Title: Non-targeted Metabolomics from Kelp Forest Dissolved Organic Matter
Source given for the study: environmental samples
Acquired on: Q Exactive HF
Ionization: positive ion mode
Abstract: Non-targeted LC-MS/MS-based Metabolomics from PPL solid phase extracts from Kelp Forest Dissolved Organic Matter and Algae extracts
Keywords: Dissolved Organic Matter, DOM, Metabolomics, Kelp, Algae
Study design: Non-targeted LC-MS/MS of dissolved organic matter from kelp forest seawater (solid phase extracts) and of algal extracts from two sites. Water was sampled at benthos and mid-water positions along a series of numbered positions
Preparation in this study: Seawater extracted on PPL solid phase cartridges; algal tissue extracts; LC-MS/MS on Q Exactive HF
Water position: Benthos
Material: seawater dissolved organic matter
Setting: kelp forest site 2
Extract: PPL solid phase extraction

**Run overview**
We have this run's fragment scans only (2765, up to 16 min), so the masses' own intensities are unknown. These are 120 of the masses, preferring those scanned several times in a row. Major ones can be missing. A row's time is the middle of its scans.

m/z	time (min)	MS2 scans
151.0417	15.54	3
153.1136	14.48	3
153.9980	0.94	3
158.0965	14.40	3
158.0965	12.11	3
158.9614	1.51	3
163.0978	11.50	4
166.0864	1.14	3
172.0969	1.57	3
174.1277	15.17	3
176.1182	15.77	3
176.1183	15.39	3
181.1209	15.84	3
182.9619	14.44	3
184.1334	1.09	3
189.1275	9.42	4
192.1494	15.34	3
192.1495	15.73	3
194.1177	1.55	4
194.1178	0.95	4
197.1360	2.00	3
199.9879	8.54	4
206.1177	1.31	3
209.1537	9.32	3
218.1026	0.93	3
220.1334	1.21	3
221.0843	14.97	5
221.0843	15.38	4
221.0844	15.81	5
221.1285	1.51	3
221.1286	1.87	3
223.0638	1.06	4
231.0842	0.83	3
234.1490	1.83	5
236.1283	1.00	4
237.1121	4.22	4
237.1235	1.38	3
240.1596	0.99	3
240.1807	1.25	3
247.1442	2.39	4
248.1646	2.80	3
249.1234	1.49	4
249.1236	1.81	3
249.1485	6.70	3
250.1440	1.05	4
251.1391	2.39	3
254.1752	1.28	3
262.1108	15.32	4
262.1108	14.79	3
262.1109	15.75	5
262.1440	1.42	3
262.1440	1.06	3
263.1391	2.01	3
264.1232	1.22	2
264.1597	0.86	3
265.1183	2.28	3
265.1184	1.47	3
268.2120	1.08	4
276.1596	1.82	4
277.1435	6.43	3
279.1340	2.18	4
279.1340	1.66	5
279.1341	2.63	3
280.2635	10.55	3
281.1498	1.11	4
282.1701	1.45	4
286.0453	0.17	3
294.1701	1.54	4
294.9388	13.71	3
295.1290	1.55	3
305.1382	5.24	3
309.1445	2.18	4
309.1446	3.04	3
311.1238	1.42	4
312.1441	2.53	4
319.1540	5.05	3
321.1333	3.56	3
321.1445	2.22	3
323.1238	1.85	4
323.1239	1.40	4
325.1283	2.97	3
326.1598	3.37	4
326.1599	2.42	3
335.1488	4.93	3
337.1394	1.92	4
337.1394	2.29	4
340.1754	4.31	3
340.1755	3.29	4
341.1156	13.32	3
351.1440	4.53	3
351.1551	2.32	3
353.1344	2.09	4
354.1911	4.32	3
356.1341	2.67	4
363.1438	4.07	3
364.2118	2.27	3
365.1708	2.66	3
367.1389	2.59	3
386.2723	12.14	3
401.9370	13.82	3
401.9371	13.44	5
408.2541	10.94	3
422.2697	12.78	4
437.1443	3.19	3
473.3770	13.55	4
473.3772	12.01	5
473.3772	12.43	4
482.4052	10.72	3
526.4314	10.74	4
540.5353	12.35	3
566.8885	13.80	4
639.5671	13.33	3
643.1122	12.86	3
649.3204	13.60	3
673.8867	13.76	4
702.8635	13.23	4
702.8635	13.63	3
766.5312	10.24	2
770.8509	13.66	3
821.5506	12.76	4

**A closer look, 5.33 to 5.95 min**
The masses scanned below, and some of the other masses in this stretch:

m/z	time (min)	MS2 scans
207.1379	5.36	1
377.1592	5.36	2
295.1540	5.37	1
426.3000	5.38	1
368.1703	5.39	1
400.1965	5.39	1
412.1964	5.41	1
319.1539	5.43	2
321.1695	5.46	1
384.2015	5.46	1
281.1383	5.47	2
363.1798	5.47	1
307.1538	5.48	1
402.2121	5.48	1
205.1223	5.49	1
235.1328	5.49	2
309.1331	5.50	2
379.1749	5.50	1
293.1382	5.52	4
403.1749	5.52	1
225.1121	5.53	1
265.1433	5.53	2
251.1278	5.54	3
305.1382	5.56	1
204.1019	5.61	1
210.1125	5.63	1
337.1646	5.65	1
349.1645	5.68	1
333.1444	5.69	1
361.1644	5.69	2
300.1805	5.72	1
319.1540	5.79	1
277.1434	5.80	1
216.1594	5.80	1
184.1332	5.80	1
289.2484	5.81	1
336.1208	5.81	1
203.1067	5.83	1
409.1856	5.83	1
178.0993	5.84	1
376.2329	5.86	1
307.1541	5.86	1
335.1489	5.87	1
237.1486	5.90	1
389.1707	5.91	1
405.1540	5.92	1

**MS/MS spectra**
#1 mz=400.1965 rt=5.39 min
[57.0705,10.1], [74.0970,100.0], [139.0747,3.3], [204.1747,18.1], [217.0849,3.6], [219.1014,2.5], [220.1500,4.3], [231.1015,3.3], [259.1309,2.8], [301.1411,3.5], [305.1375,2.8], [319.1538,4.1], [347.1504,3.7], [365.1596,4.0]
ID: Tentative composition C19H30NO8+. A better scan would help confirm this. (p = 0.75)

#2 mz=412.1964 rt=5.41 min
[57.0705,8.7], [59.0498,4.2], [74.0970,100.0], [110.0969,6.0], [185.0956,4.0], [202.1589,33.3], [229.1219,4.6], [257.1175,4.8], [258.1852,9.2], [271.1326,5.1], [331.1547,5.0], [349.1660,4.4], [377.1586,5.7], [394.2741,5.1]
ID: Assigned ions: 349.1660 C19H25O6+, 331.1547 C19H23O5+, 258.1852 C17H24NO+, 202.1589 C14H20N+, 59.0498 C3H7O+, 57.0705 C4H9+. The ion is C20H30NO8+. (p = 0.98)

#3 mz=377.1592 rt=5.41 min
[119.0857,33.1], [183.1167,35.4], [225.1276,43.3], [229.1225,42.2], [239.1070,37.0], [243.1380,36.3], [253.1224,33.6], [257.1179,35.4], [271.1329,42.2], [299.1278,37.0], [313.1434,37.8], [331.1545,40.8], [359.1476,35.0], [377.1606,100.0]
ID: Peaks explained: 271.1329 C17H19O3+, 229.1225 C15H17O2+, 225.1276 C16H17O+. The ion is C20H25O7+. (p = 0.99)

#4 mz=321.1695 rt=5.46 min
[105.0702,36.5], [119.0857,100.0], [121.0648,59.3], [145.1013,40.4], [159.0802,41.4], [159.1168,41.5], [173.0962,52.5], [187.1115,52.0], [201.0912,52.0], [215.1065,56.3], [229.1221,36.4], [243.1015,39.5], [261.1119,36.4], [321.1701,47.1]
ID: Peaks explained: 215.1065 C14H15O2+, 201.0912 C13H13O2+, 187.1115 C13H15O+, 173.0962 C12H13O+, 121.0648 C8H9O+, 119.0857 C9H11+. C18H25O5+; most likely C18H24O5 as [M+H]+. No structure assigned. (p = 0.85)

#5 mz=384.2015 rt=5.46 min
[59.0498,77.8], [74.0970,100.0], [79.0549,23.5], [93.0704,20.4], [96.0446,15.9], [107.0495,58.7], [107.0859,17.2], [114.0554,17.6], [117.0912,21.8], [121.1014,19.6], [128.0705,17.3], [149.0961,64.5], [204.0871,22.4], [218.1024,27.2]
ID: Assigned ions: 218.1024 C9H16NO5+, 149.0961 C10H13O+, 107.0495 C7H7O+, 79.0549 C6H7+, 74.0970 C4H12N+, 59.0498 C3H7O+. The ion is C19H30NO7+. (p = 0.97)

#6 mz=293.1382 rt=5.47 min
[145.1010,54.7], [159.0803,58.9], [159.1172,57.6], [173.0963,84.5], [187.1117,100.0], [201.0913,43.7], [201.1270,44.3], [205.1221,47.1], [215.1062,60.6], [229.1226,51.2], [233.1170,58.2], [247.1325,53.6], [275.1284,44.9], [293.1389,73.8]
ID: The ion is C16H21O5+. (p = 1.00)

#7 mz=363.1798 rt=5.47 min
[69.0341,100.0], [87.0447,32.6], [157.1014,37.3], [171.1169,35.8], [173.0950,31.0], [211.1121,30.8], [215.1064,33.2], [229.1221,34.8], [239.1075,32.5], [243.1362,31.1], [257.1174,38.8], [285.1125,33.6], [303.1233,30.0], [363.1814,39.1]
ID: Assigned ions: 285.1125 C17H17O4+, 257.1174 C16H17O3+, 229.1221 C15H17O2+, 171.1169 C13H15+, 157.1014 C12H13+, 69.0341 C4H5O+. C20H27O6+; most likely C20H26O6 as [M+H]+. No structure assigned. (p = 0.83)

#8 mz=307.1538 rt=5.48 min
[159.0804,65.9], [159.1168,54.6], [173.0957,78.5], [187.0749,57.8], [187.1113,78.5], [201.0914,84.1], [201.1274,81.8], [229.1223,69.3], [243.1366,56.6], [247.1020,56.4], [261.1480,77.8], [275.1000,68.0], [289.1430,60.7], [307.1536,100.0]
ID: Assigned product ions: 201.1274 C14H17O+, 201.0914 C13H13O2+, 187.1113 C13H15O+. C17H23O5+; most likely C17H22O5 as [M+H]+. No structure assigned. (p = 0.76)

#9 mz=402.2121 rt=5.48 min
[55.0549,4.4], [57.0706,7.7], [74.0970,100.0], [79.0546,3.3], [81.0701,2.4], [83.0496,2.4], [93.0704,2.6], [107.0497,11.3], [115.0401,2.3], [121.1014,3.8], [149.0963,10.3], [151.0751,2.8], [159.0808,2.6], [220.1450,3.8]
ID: Fragments: 149.0963 C10H13O+, 107.0497 C7H7O+, 74.0970 C4H12N+, 57.0706 C4H9+, 55.0549 C4H7+. C19H32NO8+; most likely C19H31NO8 as [M+H]+. No structure assigned. (p = 0.86)

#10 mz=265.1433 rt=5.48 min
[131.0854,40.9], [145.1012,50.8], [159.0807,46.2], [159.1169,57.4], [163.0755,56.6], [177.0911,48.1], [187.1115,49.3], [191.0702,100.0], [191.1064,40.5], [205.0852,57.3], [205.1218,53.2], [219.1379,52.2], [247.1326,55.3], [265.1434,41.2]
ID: C15H21O4+; most likely C15H20O4 as [M+H]+. No structure assigned. (p = 0.89).
Possible structures for C15H20O4 [M+H]+ (probability):
  CC(C(=O)O)=C1CCC2(C)CCC(=O)C(C)C2C1=O 0.07
  C=C1C(=O)OC2CC(C)C3CC(=O)OCC3(C)CC12 0.06
  none of these 0.87

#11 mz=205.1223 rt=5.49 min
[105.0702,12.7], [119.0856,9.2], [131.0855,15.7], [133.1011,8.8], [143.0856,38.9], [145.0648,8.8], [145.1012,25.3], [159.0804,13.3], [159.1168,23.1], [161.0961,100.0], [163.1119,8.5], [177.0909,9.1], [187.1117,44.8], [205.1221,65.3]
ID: Assigned ions: 187.1117 C13H15O+, 161.0961 C11H13O+, 145.1012 C11H13+, 143.0856 C11H11+. The ion is C13H17O2+. (p = 1.00)

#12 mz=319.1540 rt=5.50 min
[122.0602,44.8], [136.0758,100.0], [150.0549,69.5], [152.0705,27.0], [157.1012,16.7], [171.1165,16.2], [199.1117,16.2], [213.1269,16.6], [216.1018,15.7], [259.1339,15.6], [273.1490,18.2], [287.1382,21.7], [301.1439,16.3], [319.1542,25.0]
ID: The ion is C18H23O5+. A better scan would help confirm this.

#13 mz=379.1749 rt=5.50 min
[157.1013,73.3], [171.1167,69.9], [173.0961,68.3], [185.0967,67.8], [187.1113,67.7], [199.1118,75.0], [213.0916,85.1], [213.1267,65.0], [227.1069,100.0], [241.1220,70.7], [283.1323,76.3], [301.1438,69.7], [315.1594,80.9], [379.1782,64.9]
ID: Fragment formulas: 227.1069 C15H15O2+, 213.0916 C14H13O2+. C20H27O7+; most likely C20H26O7 as [M+H]+. No structure assigned. (p = 0.88)

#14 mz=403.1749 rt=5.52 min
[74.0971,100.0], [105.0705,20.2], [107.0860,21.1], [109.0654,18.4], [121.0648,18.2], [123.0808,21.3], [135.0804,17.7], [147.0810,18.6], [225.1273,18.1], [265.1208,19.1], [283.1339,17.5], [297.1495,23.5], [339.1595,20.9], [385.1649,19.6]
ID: Assigned ions: 339.1595 C21H23O4+, 297.1495 C19H21O3+, 123.0808 C8H11O+, 107.0860 C8H11+. C22H27O7+; most likely C22H26O7 as [M+H]+. No structure assigned. (p = 0.83)

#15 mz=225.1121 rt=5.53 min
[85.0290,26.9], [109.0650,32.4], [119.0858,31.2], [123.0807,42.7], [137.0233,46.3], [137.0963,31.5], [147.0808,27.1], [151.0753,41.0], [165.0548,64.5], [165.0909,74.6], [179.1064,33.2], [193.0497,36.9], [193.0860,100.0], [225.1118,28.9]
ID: Fragment formulas: 193.0860 C11H13O3+, 165.0909 C10H13O2+, 165.0548 C9H9O3+. C12H17O4+; most likely C12H16O4 as [M+H]+. No structure assigned. (p = 0.82)

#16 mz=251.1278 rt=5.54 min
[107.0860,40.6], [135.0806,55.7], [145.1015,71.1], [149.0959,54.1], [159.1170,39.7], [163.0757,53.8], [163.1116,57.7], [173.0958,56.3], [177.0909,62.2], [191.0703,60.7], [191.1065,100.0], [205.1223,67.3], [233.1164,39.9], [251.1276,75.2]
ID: C14H19O4+; most likely C14H18O4 as [M+H]+. No structure assigned. (p = 0.87)

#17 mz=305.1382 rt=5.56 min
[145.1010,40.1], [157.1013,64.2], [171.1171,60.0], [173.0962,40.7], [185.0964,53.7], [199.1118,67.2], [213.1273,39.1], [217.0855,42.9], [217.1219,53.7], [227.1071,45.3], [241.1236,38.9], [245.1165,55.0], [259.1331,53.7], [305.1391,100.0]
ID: Fragment formulas: 199.1118 C14H15O+, 185.0964 C13H13O+, 171.1171 C13H15+, 157.1013 C12H13+. The ion is C17H21O5+. (p = 1.00)

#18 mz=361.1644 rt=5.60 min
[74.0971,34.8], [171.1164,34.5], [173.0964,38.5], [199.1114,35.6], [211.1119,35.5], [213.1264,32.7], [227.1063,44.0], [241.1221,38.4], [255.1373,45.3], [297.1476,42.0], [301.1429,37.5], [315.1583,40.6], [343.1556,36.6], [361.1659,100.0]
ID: Fragment formulas: 227.1063 C15H15O2+, 173.0964 C12H13O+. C20H25O6+; most likely C20H24O6 as [M+H]+. No structure assigned. (p = 0.83)

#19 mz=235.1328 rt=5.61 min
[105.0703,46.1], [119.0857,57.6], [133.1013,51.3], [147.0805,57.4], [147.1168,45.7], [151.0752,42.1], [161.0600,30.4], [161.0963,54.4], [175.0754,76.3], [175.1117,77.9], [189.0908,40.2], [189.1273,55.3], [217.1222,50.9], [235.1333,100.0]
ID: Peaks explained: 175.1117 C12H15O+, 175.0754 C11H11O2+, 147.0805 C10H11O+, 119.0857 C9H11+. The ion is C14H19O3+. (p = 1.00)

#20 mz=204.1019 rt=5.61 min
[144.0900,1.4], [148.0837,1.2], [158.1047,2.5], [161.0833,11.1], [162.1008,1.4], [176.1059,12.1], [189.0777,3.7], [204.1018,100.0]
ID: Tentative composition C12H14NO2+. This spectrum alone may not be enough to confirm it.

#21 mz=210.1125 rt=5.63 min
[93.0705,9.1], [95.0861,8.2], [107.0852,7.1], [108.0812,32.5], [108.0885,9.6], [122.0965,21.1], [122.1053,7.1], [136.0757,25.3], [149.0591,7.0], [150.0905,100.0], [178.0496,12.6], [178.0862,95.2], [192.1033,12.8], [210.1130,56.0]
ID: Peaks explained: 178.0862 C10H12NO2+, 108.0812 C7H10N+. The ion is C11H16NO3+. (p = 1.00)

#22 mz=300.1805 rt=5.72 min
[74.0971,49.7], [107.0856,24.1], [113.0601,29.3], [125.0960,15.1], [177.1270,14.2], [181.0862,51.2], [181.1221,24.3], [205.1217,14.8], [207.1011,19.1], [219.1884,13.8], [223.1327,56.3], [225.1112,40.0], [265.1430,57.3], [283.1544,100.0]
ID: Peaks explained: 283.1544 C15H23O5+, 223.1327 C13H19O3+, 181.0862 C10H13O3+. The ion is C15H26NO5+. (p = 1.00)

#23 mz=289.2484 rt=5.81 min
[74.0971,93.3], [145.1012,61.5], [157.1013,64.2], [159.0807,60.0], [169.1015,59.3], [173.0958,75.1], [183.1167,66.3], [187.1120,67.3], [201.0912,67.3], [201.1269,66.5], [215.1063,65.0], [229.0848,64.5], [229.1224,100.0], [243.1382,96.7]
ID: Tentative composition C15H33N2O3+. This spectrum alone may not be enough to confirm it. Much of the strong signal is not assigned to this ion.

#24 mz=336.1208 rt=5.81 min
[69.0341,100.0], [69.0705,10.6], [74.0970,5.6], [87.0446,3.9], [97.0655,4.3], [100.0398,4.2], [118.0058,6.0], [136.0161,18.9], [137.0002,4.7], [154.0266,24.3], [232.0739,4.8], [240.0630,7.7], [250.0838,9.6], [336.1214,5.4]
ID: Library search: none. Candidate ion formulas, none certain: C13H23NO7P+, score 0.53; C18H19NNaO4+, score 0.24. If right, neutral C13H22NO7P, [M+H]+. Assuming C13H23NO7P+: peaks explained: 154.0266 C3H9NO4P+, 136.0161 C3H7NO3P+, 69.0341 C4H5O+.

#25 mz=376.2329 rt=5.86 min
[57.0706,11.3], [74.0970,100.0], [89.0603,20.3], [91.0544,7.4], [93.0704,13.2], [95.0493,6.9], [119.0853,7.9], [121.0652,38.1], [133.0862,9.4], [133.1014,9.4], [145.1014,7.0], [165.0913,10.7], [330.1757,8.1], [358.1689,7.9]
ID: Assigned ions: 121.0652 C8H9O+, 89.0603 C4H9O2+. Tentative composition C18H34NO7+. (p = 0.87)

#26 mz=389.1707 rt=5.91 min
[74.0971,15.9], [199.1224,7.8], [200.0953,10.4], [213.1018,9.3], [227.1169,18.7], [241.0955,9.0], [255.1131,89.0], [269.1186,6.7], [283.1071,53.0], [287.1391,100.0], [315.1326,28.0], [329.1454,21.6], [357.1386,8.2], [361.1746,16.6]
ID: Fragment formulas: 287.1391 C16H19N2O3+, 269.1186 C17H17O3+, 255.1131 C15H15N2O2+, 74.0971 C4H12N+. C20H25N2O6+; most likely C20H24N2O6 as [M+H]+. No structure assigned. (p = 0.88)

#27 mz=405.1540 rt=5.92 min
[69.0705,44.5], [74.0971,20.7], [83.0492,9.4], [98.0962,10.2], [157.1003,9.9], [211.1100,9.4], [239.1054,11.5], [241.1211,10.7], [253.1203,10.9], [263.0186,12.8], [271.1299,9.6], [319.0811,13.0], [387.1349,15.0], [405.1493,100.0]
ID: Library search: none. No formula scored well. By mass alone: 98.0962 C6H12N+, 83.0492 C5H7O+, 74.0971 C4H12N+, 69.0705 C5H9+.

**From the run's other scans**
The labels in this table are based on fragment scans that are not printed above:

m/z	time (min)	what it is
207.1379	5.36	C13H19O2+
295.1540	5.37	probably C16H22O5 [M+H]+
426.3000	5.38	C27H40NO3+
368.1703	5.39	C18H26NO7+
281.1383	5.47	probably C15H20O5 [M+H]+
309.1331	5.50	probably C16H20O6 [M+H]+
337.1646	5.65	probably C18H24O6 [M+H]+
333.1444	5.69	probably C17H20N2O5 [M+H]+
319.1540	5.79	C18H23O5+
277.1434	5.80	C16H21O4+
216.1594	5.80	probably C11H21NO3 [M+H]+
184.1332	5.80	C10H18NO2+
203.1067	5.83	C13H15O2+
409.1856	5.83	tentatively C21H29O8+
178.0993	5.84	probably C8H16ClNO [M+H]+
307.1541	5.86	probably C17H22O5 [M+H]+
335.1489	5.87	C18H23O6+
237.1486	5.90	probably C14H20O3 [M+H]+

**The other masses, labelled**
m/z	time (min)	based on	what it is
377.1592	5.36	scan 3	C20H25O7+
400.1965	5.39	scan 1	tentatively C19H30NO8+
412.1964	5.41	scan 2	C20H30NO8+
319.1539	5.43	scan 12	probably C18H23O5+
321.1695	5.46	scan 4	probably C18H24O5 [M+H]+
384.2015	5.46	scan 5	C19H30NO7+
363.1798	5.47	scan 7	probably C20H26O6 [M+H]+
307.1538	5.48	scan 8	probably C17H22O5 [M+H]+
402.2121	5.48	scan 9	probably C19H31NO8 [M+H]+
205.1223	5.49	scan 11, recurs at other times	C13H17O2+ (perhaps background, or a peak's tail)
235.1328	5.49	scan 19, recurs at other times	C14H19O3+ (perhaps background, or a peak's tail)
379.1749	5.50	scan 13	probably C20H26O7 [M+H]+
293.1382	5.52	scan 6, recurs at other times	C16H21O5+ (perhaps background, or a peak's tail)
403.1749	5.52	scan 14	probably C22H26O7 [M+H]+
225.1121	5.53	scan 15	probably C12H16O4 [M+H]+
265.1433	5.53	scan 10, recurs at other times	probably C15H20O4 [M+H]+ (perhaps background, or a peak's tail)
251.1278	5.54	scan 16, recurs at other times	probably C14H18O4 [M+H]+ (perhaps background, or a peak's tail)
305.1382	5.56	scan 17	C17H21O5+
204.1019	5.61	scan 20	tentatively C12H14NO2+
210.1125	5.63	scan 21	C11H16NO3+
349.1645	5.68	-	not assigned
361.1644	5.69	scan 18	probably C20H24O6 [M+H]+
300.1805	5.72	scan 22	C15H26NO5+
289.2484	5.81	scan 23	tentatively C15H33N2O3+ (the spectrum may be mixed)
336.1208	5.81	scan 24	not assigned
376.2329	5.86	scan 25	tentatively C18H34NO7+, in a PEG-type series, so probably a contaminant
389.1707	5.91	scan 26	probably C20H24N2O6 [M+H]+
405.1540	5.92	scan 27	not assigned